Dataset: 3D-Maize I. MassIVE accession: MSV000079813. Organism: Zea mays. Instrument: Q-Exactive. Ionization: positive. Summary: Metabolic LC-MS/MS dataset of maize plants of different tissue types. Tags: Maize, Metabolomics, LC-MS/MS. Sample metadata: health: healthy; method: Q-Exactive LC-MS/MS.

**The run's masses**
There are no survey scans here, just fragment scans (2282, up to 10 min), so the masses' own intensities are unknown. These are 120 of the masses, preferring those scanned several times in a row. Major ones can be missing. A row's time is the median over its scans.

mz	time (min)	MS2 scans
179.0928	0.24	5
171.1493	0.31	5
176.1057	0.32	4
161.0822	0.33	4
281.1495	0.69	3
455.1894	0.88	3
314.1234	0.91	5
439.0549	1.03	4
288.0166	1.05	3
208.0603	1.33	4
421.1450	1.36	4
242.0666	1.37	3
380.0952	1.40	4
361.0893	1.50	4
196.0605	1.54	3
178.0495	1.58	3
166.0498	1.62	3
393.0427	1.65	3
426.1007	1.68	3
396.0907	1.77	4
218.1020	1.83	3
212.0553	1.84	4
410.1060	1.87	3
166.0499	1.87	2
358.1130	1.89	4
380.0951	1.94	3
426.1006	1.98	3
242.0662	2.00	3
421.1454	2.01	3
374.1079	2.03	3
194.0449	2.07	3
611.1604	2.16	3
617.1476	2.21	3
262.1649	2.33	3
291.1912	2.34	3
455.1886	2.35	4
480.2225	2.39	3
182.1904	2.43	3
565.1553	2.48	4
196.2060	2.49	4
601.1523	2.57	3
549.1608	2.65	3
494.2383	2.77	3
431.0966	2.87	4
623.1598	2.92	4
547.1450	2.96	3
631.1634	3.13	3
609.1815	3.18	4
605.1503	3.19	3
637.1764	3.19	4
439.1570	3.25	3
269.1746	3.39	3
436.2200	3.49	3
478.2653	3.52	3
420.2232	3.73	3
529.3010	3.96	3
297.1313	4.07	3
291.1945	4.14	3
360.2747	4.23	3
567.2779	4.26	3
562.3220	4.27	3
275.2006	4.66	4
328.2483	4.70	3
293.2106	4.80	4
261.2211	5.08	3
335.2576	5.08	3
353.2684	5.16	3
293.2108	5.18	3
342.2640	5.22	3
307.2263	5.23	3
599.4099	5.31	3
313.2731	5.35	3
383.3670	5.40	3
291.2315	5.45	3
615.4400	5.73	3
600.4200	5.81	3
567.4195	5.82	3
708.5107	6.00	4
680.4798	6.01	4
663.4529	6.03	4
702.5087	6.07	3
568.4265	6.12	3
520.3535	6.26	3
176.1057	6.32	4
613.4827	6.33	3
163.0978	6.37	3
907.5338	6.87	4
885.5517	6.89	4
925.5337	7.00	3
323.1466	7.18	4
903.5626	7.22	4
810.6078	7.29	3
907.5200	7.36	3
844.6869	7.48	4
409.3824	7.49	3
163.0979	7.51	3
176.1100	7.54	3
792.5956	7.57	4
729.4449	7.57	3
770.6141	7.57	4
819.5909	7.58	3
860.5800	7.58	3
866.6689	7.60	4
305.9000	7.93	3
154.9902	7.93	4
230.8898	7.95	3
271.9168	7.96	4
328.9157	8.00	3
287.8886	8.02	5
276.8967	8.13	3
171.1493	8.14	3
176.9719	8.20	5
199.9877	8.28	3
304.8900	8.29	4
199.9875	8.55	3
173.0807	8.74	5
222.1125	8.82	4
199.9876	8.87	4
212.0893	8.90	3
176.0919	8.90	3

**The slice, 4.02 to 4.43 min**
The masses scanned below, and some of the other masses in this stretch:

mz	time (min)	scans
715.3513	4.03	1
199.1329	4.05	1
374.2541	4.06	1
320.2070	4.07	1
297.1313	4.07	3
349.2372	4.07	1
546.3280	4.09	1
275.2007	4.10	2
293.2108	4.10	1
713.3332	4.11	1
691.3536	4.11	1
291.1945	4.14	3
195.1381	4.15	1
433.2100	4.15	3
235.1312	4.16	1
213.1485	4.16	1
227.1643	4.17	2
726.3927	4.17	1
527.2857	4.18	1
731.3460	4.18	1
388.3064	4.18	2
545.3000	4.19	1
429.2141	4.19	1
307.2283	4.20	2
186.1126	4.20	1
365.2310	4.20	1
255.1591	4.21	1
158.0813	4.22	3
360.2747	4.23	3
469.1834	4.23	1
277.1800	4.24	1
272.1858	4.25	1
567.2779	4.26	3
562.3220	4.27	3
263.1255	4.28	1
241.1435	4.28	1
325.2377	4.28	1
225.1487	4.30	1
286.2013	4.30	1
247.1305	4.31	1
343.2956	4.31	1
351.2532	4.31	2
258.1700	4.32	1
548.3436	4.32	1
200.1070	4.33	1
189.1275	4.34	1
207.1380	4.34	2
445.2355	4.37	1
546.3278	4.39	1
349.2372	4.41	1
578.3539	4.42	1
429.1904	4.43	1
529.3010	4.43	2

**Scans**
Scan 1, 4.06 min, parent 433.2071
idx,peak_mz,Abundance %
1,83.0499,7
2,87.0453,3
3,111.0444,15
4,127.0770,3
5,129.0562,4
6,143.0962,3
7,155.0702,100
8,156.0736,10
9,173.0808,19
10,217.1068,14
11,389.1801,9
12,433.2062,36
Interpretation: Tentatively 1,4,7,14,17,20-hexaoxacyclohexacosane-8,13,21,26-tetrone, O=C1CCCCC(=O)OCCOCCOC(=O)CCCCC(=O)OCCOCCO1 (C20H32O10, [M+H]+).
Structure candidates for C20H32O10 [M+H]+, most likely first:
- 1,4,7,14,17,20-hexaoxacyclohexacosane-8,13,21,26-tetrone, O=C1CCCCC(=O)OCCOCCOC(=O)CCCCC(=O)OCCOCCO1 0.67
- something else 0.33
Peaks:
- m/z 83.0499 C5H7O+
- m/z 111.0444 C6H7O2+
- m/z 155.0702 C8H11O3+
- m/z 173.0808 C8H13O4+
- m/z 217.1068 C10H17O5+
- m/z 389.1801 C18H29O9+ (loss of C2H4O)
- m/z 433.2062 C20H33O10+ (precursor)

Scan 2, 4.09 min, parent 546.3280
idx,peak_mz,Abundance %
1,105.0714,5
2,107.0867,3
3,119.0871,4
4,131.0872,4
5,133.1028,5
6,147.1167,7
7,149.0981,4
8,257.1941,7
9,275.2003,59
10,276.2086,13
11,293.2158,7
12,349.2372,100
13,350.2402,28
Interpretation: Ion C27H48NO10+, likely [M+NH4]+ of C27H44O10; structure open. A better scan would help confirm this.
Peaks:
- m/z 147.1167 C11H15+
- m/z 275.2003 C18H27O2+
- m/z 276.2086 C18H28O2+•
- m/z 349.2372 C21H33O4+

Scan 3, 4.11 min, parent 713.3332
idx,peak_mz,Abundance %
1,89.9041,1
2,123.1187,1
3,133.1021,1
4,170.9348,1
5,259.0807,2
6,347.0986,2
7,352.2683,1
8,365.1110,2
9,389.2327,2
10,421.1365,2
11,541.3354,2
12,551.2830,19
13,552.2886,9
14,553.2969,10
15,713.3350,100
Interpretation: Ion C33H54NaO15+, likely [M+Na]+ of C33H54O15; structure open.
Peaks:
- m/z 133.1021 C10H13+
- m/z 259.0807 C11H15O7+
- m/z 347.0986 C14H19O10+
- m/z 389.2327 C23H33O5+
- m/z 421.1365 C17H25O12+
- m/z 541.3354 C27H50NaO9+
- m/z 551.2830 C27H44NaO10+
- m/z 713.3350 C33H54NaO15+ (precursor)

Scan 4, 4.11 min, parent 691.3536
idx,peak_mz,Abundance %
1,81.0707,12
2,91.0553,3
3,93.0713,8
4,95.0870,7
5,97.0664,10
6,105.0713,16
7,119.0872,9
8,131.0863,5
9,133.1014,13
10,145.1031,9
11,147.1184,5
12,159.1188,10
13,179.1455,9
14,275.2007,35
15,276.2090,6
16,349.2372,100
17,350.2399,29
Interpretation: Appears at about the same time as scan 3, and together they fit one molecule, C33H54O15, as [M+Na]+ there and [M+H]+ here. So this ion is probably C33H55O15+.
Peaks:
- m/z 81.0707 C6H9+
- m/z 131.0863 C10H11+
- m/z 133.1014 C10H13+
- m/z 275.2007 C18H27O2+
- m/z 349.2372 C21H33O4+

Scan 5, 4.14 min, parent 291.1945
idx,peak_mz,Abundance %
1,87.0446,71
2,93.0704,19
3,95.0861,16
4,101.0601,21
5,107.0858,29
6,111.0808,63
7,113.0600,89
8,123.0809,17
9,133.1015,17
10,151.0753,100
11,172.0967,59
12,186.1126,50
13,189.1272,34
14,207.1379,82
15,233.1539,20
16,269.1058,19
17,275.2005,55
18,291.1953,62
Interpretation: Tentative composition C18H27O3+. Another ion of the same compound would help confirm this.
Peaks:
- m/z 87.0446 C4H7O2+
- m/z 93.0704 C7H9+
- m/z 95.0861 C7H11+
- m/z 101.0601 C5H9O2+
- m/z 107.0858 C8H11+
- m/z 111.0808 C7H11O+
- m/z 113.0600 C6H9O2+
- m/z 123.0809 C8H11O+
- m/z 133.1015 C10H13+
- m/z 151.0753 C9H11O2+
- m/z 189.1272 C13H17O+
- m/z 207.1379 C13H19O2+ (loss of C5H8O)
- m/z 233.1539 C15H21O2+ (loss of C3H6O)
- m/z 291.1953 C18H27O3+ (precursor)

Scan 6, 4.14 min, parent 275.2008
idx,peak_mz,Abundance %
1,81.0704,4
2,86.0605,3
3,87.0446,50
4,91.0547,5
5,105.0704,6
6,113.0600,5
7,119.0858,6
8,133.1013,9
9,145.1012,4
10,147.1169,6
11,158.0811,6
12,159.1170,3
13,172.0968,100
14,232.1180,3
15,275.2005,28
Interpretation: Composition C18H27O2+; not identified further. Some main peaks are unassigned, so the spectrum may be mixed.

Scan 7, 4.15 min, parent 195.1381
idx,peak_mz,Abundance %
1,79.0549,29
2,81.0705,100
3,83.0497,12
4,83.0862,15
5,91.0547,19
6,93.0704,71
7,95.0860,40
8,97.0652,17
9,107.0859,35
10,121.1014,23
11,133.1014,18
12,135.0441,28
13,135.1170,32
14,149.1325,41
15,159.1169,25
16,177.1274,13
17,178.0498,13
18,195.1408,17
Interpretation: Composition C12H19O2+; not identified further.
Peaks:
- m/z 79.0549 C6H7+
- m/z 81.0705 C6H9+
- m/z 83.0497 C5H7O+
- m/z 83.0862 C6H11+
- m/z 91.0547 C7H7+
- m/z 93.0704 C7H9+
- m/z 95.0860 C7H11+
- m/z 97.0652 C6H9O+ (loss of C6H10O)
- m/z 107.0859 C8H11+ (loss of C4H8O2)
- m/z 133.1014 C10H13+ (loss of C2H6O2)
- m/z 135.1170 C10H15+ (loss of C2H4O2)
- m/z 149.1325 C11H17+ (loss of CH2O2)
- m/z 159.1169 C12H15+ (loss of 2 H2O)
- m/z 177.1274 C12H17O+ (loss of H2O)

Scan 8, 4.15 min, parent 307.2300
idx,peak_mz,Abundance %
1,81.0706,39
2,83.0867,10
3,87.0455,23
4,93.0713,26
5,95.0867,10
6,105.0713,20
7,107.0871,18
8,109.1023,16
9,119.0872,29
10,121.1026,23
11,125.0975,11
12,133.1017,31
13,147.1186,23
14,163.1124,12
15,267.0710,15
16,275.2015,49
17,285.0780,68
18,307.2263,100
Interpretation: Small ions: 81.0706 C6H9+.

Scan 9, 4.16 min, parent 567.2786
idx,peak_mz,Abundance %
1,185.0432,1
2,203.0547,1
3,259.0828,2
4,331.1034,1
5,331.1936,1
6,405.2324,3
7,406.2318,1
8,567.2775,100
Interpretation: Tentative composition C27H44NaO11+. Another ion of the same compound would help confirm this.
Peaks:
- m/z 185.0432 C6H10NaO5+
- m/z 203.0547 C8H11O6+
- m/z 259.0828 C11H15O7+
- m/z 331.1034 C14H19O9+
- m/z 406.2318 C21H35NaO6+•
- m/z 567.2775 C27H44NaO11+ (precursor)

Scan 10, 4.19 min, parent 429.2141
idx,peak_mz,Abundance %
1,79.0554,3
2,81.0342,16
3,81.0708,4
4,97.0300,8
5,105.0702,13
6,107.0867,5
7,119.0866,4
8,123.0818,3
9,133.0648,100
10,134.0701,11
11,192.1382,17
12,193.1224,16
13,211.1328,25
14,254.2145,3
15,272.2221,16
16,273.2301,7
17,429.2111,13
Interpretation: Small ions: 105.0702 C8H9+, 81.0342 C5H5O+.

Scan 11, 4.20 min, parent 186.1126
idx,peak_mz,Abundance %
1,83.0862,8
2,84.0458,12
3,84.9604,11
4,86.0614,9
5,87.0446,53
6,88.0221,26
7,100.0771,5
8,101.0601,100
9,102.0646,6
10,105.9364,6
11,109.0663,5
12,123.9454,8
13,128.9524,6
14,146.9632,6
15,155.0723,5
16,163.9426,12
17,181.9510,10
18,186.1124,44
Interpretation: Tentative composition C9H16NO3+.
Peaks:
- m/z 83.0862 C6H11+
- m/z 87.0446 C4H7O2+ (loss of C5H9NO)
- m/z 101.0601 C5H9O2+ (loss of C4H7NO)
- m/z 186.1124 C9H16NO3+ (precursor)

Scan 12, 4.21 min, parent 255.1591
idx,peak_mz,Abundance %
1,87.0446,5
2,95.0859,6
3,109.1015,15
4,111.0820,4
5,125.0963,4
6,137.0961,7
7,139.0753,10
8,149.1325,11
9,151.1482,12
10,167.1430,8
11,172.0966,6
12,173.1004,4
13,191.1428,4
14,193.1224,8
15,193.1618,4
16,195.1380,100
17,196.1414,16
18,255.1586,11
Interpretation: Ion C14H23O4+, likely [M+H]+ of C14H22O4; structure open.
Peaks:
- m/z 87.0446 C4H7O2+
- m/z 95.0859 C7H11+
- m/z 109.1015 C8H13+
- m/z 125.0963 C8H13O+
- m/z 137.0961 C9H13O+
- m/z 139.0753 C8H11O2+
- m/z 149.1325 C11H17+
- m/z 151.1482 C11H19+
- m/z 167.1430 C11H19O+ (loss of C3H4O3)
- m/z 191.1428 C13H19O+ (loss of CH2O2 + H2O)
- m/z 193.1224 C12H17O2+ (loss of C2H6O2)
- m/z 195.1380 C12H19O2+ (loss of C2H4O2)
- m/z 255.1586 C14H23O4+ (precursor)

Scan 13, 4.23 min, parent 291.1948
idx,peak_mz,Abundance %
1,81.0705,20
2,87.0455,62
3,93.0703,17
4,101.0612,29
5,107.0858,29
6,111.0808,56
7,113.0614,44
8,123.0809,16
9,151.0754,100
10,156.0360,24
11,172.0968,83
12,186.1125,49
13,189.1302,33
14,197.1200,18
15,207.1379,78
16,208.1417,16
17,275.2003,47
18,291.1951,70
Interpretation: Composition C18H27O3+; not identified further. Another ion of the same compound would help confirm this.

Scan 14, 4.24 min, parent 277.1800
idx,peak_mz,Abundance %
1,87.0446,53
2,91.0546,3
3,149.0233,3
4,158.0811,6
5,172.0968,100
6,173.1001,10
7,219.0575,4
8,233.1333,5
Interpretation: Tentative composition C17H25O3+. A better scan would help confirm this. Some main peaks are unassigned, so the spectrum may be mixed.

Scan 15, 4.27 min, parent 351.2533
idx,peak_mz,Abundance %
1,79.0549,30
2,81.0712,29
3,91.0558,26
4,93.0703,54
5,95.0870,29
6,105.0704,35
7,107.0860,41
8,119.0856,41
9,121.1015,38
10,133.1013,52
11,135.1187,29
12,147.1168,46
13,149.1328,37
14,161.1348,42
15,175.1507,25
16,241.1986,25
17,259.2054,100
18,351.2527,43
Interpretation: Ion C21H35O4+, likely [M+H]+ of C21H34O4; structure open.
Peaks:
- m/z 79.0549 C6H7+
- m/z 93.0703 C7H9+
- m/z 105.0704 C8H9+
- m/z 107.0860 C8H11+
- m/z 119.0856 C9H11+
- m/z 133.1013 C10H13+
- m/z 147.1168 C11H15+
- m/z 149.1328 C11H17+
- m/z 259.2054 C18H27O+ (loss of C3H8O3)
- m/z 351.2527 C21H35O4+ (precursor)

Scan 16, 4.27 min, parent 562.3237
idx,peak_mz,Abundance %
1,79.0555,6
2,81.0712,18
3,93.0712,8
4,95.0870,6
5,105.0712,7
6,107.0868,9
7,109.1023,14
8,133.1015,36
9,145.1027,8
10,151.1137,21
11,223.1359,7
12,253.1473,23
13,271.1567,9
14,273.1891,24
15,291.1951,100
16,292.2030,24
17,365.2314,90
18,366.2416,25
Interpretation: Tentative composition C27H48NO11+.
Peaks:
- m/z 109.1023 C8H13+
- m/z 133.1015 C10H13+
- m/z 253.1473 C17H19NO+•
- m/z 291.1951 C18H27O3+
- m/z 292.2030 C18H28O3+•
- m/z 365.2314 C21H33O5+
- m/z 366.2416 C21H34O5+•

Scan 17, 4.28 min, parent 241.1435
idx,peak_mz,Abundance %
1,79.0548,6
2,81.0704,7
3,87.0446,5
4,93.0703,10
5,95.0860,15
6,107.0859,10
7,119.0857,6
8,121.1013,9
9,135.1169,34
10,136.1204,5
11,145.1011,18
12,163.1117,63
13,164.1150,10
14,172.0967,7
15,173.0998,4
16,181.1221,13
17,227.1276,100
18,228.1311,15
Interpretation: Ion C13H21O4+, likely [M+H]+ of C13H20O4; structure open.
Peaks:
- m/z 79.0548 C6H7+
- m/z 81.0704 C6H9+
- m/z 87.0446 C4H7O2+
- m/z 93.0703 C7H9+
- m/z 95.0860 C7H11+
- m/z 107.0859 C8H11+
- m/z 119.0857 C9H11+
- m/z 135.1169 C10H15+
- m/z 145.1011 C11H13+
- m/z 163.1117 C11H15O+ (loss of C2H6O3)
- m/z 181.1221 C11H17O2+ (loss of C2H4O2)
- m/z 227.1276 C12H19O4+ (loss of CH2)

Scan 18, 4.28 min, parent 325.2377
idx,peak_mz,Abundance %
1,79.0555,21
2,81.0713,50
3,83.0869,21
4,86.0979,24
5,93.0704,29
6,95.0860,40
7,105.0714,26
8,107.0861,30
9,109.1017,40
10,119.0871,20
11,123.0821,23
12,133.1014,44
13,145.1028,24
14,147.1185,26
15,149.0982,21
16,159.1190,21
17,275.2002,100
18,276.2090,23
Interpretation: Small ions: 133.1014 C10H13+, 109.1017 C8H13+, 107.0861 C8H11+, 95.0860 C7H11+, 93.0704 C7H9+.

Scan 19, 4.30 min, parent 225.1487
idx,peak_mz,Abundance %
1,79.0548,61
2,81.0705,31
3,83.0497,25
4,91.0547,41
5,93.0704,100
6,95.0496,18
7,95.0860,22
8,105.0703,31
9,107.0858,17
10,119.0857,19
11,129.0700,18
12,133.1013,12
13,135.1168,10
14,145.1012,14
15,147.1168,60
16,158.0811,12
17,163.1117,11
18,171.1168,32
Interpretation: Composition C13H21O3+; not identified further.
Peaks:
- m/z 79.0548 C6H7+
- m/z 81.0705 C6H9+
- m/z 83.0497 C5H7O+
- m/z 91.0547 C7H7+
- m/z 93.0704 C7H9+
- m/z 95.0496 C6H7O+
- m/z 95.0860 C7H11+
- m/z 105.0703 C8H9+
- m/z 107.0858 C8H11+
- m/z 119.0857 C9H11+
- m/z 129.0700 C10H9+
- m/z 133.1013 C10H13+ (loss of C3H8O3)
- m/z 135.1168 C10H15+ (loss of C3H6O3)
- m/z 145.1012 C11H13+
- m/z 147.1168 C11H15+ (loss of C2H6O3)
- m/z 163.1117 C11H15O+ (loss of C2H6O2)
- m/z 171.1168 C13H15+ (loss of 3 H2O)

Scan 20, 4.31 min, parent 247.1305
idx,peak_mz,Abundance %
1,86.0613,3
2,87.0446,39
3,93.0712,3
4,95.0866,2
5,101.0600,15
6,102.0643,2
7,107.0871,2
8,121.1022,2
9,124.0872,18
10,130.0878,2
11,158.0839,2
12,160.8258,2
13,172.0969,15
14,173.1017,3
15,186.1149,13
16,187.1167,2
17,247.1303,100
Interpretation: Composition C13H20NaO3+; not identified further. Another ion of the same compound would help confirm this.
Peaks:
- m/z 87.0446 C4H7O2+
- m/z 95.0866 C7H11+
- m/z 101.0600 C5H9O2+
- m/z 247.1303 C13H20NaO3+ (precursor)

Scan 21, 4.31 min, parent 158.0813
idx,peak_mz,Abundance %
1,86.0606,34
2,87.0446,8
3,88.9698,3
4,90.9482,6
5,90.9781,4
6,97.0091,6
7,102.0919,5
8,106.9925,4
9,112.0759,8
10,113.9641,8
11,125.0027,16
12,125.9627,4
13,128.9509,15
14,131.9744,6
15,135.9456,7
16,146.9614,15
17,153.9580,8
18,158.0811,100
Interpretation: Composition C7H12NO3+; not identified further. Another ion of the same compound would help confirm this.

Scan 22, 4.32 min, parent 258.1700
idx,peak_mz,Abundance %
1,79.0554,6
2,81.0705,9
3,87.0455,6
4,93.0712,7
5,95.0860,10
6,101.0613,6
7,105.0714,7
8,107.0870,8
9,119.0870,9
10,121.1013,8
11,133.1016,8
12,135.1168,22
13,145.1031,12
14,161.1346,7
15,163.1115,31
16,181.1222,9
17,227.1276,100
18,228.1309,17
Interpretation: Elutes with scan 17, and the two masses fit one molecule, C13H20O4, as [M+H]+ there and [M+NH4]+ here. That would make the ion C13H24NO4+.
Peaks:
- m/z 81.0705 C6H9+
- m/z 95.0860 C7H11+
- m/z 133.1016 C10H13+
- m/z 135.1168 C10H15+
- m/z 163.1115 C11H15O+
- m/z 181.1222 C11H17O2+ (loss of C2H7NO2)
- m/z 227.1276 C12H19O4+ (loss of CH5N)

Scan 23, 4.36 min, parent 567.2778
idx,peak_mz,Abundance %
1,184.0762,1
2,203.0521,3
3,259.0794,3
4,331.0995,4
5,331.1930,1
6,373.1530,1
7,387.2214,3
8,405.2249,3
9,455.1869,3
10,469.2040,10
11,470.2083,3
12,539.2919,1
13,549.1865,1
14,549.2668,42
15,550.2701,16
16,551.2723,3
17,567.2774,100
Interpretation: Ion C27H44NaO11+, likely [M+Na]+ of C27H44O11; structure open.
Peaks:
- m/z 203.0521 C6H12NaO6+
- m/z 259.0794 C9H16NaO7+
- m/z 331.0995 C12H20NaO9+
- m/z 405.2249 C21H34NaO6+
- m/z 469.2040 C21H34NaO10+ (loss of C6H10O)
- m/z 549.2668 C27H42NaO10+ (loss of H2O)
- m/z 567.2774 C27H44NaO11+ (precursor)

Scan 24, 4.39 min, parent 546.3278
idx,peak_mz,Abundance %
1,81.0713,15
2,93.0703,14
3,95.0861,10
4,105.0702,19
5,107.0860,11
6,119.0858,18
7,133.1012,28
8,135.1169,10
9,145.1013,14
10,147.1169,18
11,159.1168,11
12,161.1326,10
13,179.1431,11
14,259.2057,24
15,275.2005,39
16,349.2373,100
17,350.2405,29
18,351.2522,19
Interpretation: Ion C27H48NO10+, likely [M+NH4]+ of C27H44O10; structure open.
Peaks:
- m/z 93.0703 C7H9+
- m/z 95.0861 C7H11+
- m/z 105.0702 C8H9+
- m/z 107.0860 C8H11+
- m/z 119.0858 C9H11+
- m/z 133.1012 C10H13+
- m/z 135.1169 C10H15+
- m/z 145.1013 C11H13+
- m/z 147.1169 C11H15+
- m/z 159.1168 C12H15+
- m/z 161.1326 C12H17+
- m/z 179.1431 C12H19O+
- m/z 259.2057 C18H27O+
- m/z 275.2005 C18H27O2+
- m/z 349.2373 C21H33O4+
- m/z 351.2522 C21H35O4+

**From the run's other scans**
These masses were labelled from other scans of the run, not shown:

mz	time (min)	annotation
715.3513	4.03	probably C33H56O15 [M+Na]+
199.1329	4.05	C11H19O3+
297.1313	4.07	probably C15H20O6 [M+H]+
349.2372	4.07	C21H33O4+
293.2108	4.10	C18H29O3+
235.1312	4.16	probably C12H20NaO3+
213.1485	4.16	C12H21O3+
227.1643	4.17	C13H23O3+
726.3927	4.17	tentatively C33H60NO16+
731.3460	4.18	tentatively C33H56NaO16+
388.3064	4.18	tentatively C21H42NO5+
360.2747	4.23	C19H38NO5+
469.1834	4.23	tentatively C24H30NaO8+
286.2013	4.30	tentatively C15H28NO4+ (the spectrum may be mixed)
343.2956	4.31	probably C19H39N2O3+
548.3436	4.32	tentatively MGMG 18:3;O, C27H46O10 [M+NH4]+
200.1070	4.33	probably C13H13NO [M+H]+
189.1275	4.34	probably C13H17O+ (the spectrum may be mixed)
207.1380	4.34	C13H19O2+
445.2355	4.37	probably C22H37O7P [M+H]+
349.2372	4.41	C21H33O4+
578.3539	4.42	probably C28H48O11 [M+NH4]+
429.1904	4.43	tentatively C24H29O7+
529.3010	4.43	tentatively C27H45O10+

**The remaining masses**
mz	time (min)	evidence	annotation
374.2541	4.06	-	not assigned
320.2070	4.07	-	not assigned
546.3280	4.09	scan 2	probably C27H44O10 [M+NH4]+
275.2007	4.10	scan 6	probably C18H27O2+ (the spectrum may be mixed)
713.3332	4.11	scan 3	probably C33H54O15 [M+Na]+
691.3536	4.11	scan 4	probably C33H55O15+
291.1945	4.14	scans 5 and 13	tentatively C18H27O3+
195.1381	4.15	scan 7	C12H19O2+
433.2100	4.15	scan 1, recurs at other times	tentatively 1,4,7,14,17,20-hexaoxacyclohexacosane-8,13,21,26-tetrone, C20H32O10 [M+H]+, usually a lab contaminant (perhaps background, or a peak's tail)
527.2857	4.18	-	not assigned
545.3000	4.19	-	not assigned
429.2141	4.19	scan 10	not assigned
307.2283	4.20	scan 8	not assigned
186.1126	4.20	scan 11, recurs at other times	tentatively C9H16NO3+ (perhaps background, or a peak's tail)
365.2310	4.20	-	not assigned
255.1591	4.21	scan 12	probably C14H22O4 [M+H]+
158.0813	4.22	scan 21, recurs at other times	probably C7H12NO3+ (perhaps background, or a peak's tail)
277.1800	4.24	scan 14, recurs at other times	tentatively C17H25O3+ (the spectrum may be mixed) (perhaps background, or a peak's tail)
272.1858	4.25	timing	probably [M+NH4]+ of the molecule that gives 255.1591 (C14H22O4)
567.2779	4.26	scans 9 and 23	probably C27H44O11 [M+Na]+
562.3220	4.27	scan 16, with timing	probably [M+NH4]+ of the molecule that gives 567.2779 (C27H44O11)
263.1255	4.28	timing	probably [M+Na]+ of the molecule that gives 241.1435 (C13H20O4)
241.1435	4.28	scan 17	probably C13H20O4 [M+H]+
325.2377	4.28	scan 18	not assigned
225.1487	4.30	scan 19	C13H21O3+
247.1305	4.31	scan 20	probably C13H20NaO3+
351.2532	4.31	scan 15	probably C21H34O4 [M+H]+
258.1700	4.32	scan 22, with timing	probably [M+NH4]+ of the molecule that gives 241.1435 (C13H20O4)
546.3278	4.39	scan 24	probably C27H44O10 [M+NH4]+

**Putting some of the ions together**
- At 4.21 min, 2 masses probably come from one molecule, C14H22O4: 255.1591 [M+H]+ and 272.1858 [M+NH4]+.
- At 4.26 min, 2 masses probably come from one molecule, C27H44O11: 567.2779 [M+Na]+ and 562.3220 [M+NH4]+.
- At 4.28 min, 3 masses probably come from one molecule, C13H20O4: 241.1435 [M+H]+, 263.1255 [M+Na]+ and 258.1700 [M+NH4]+.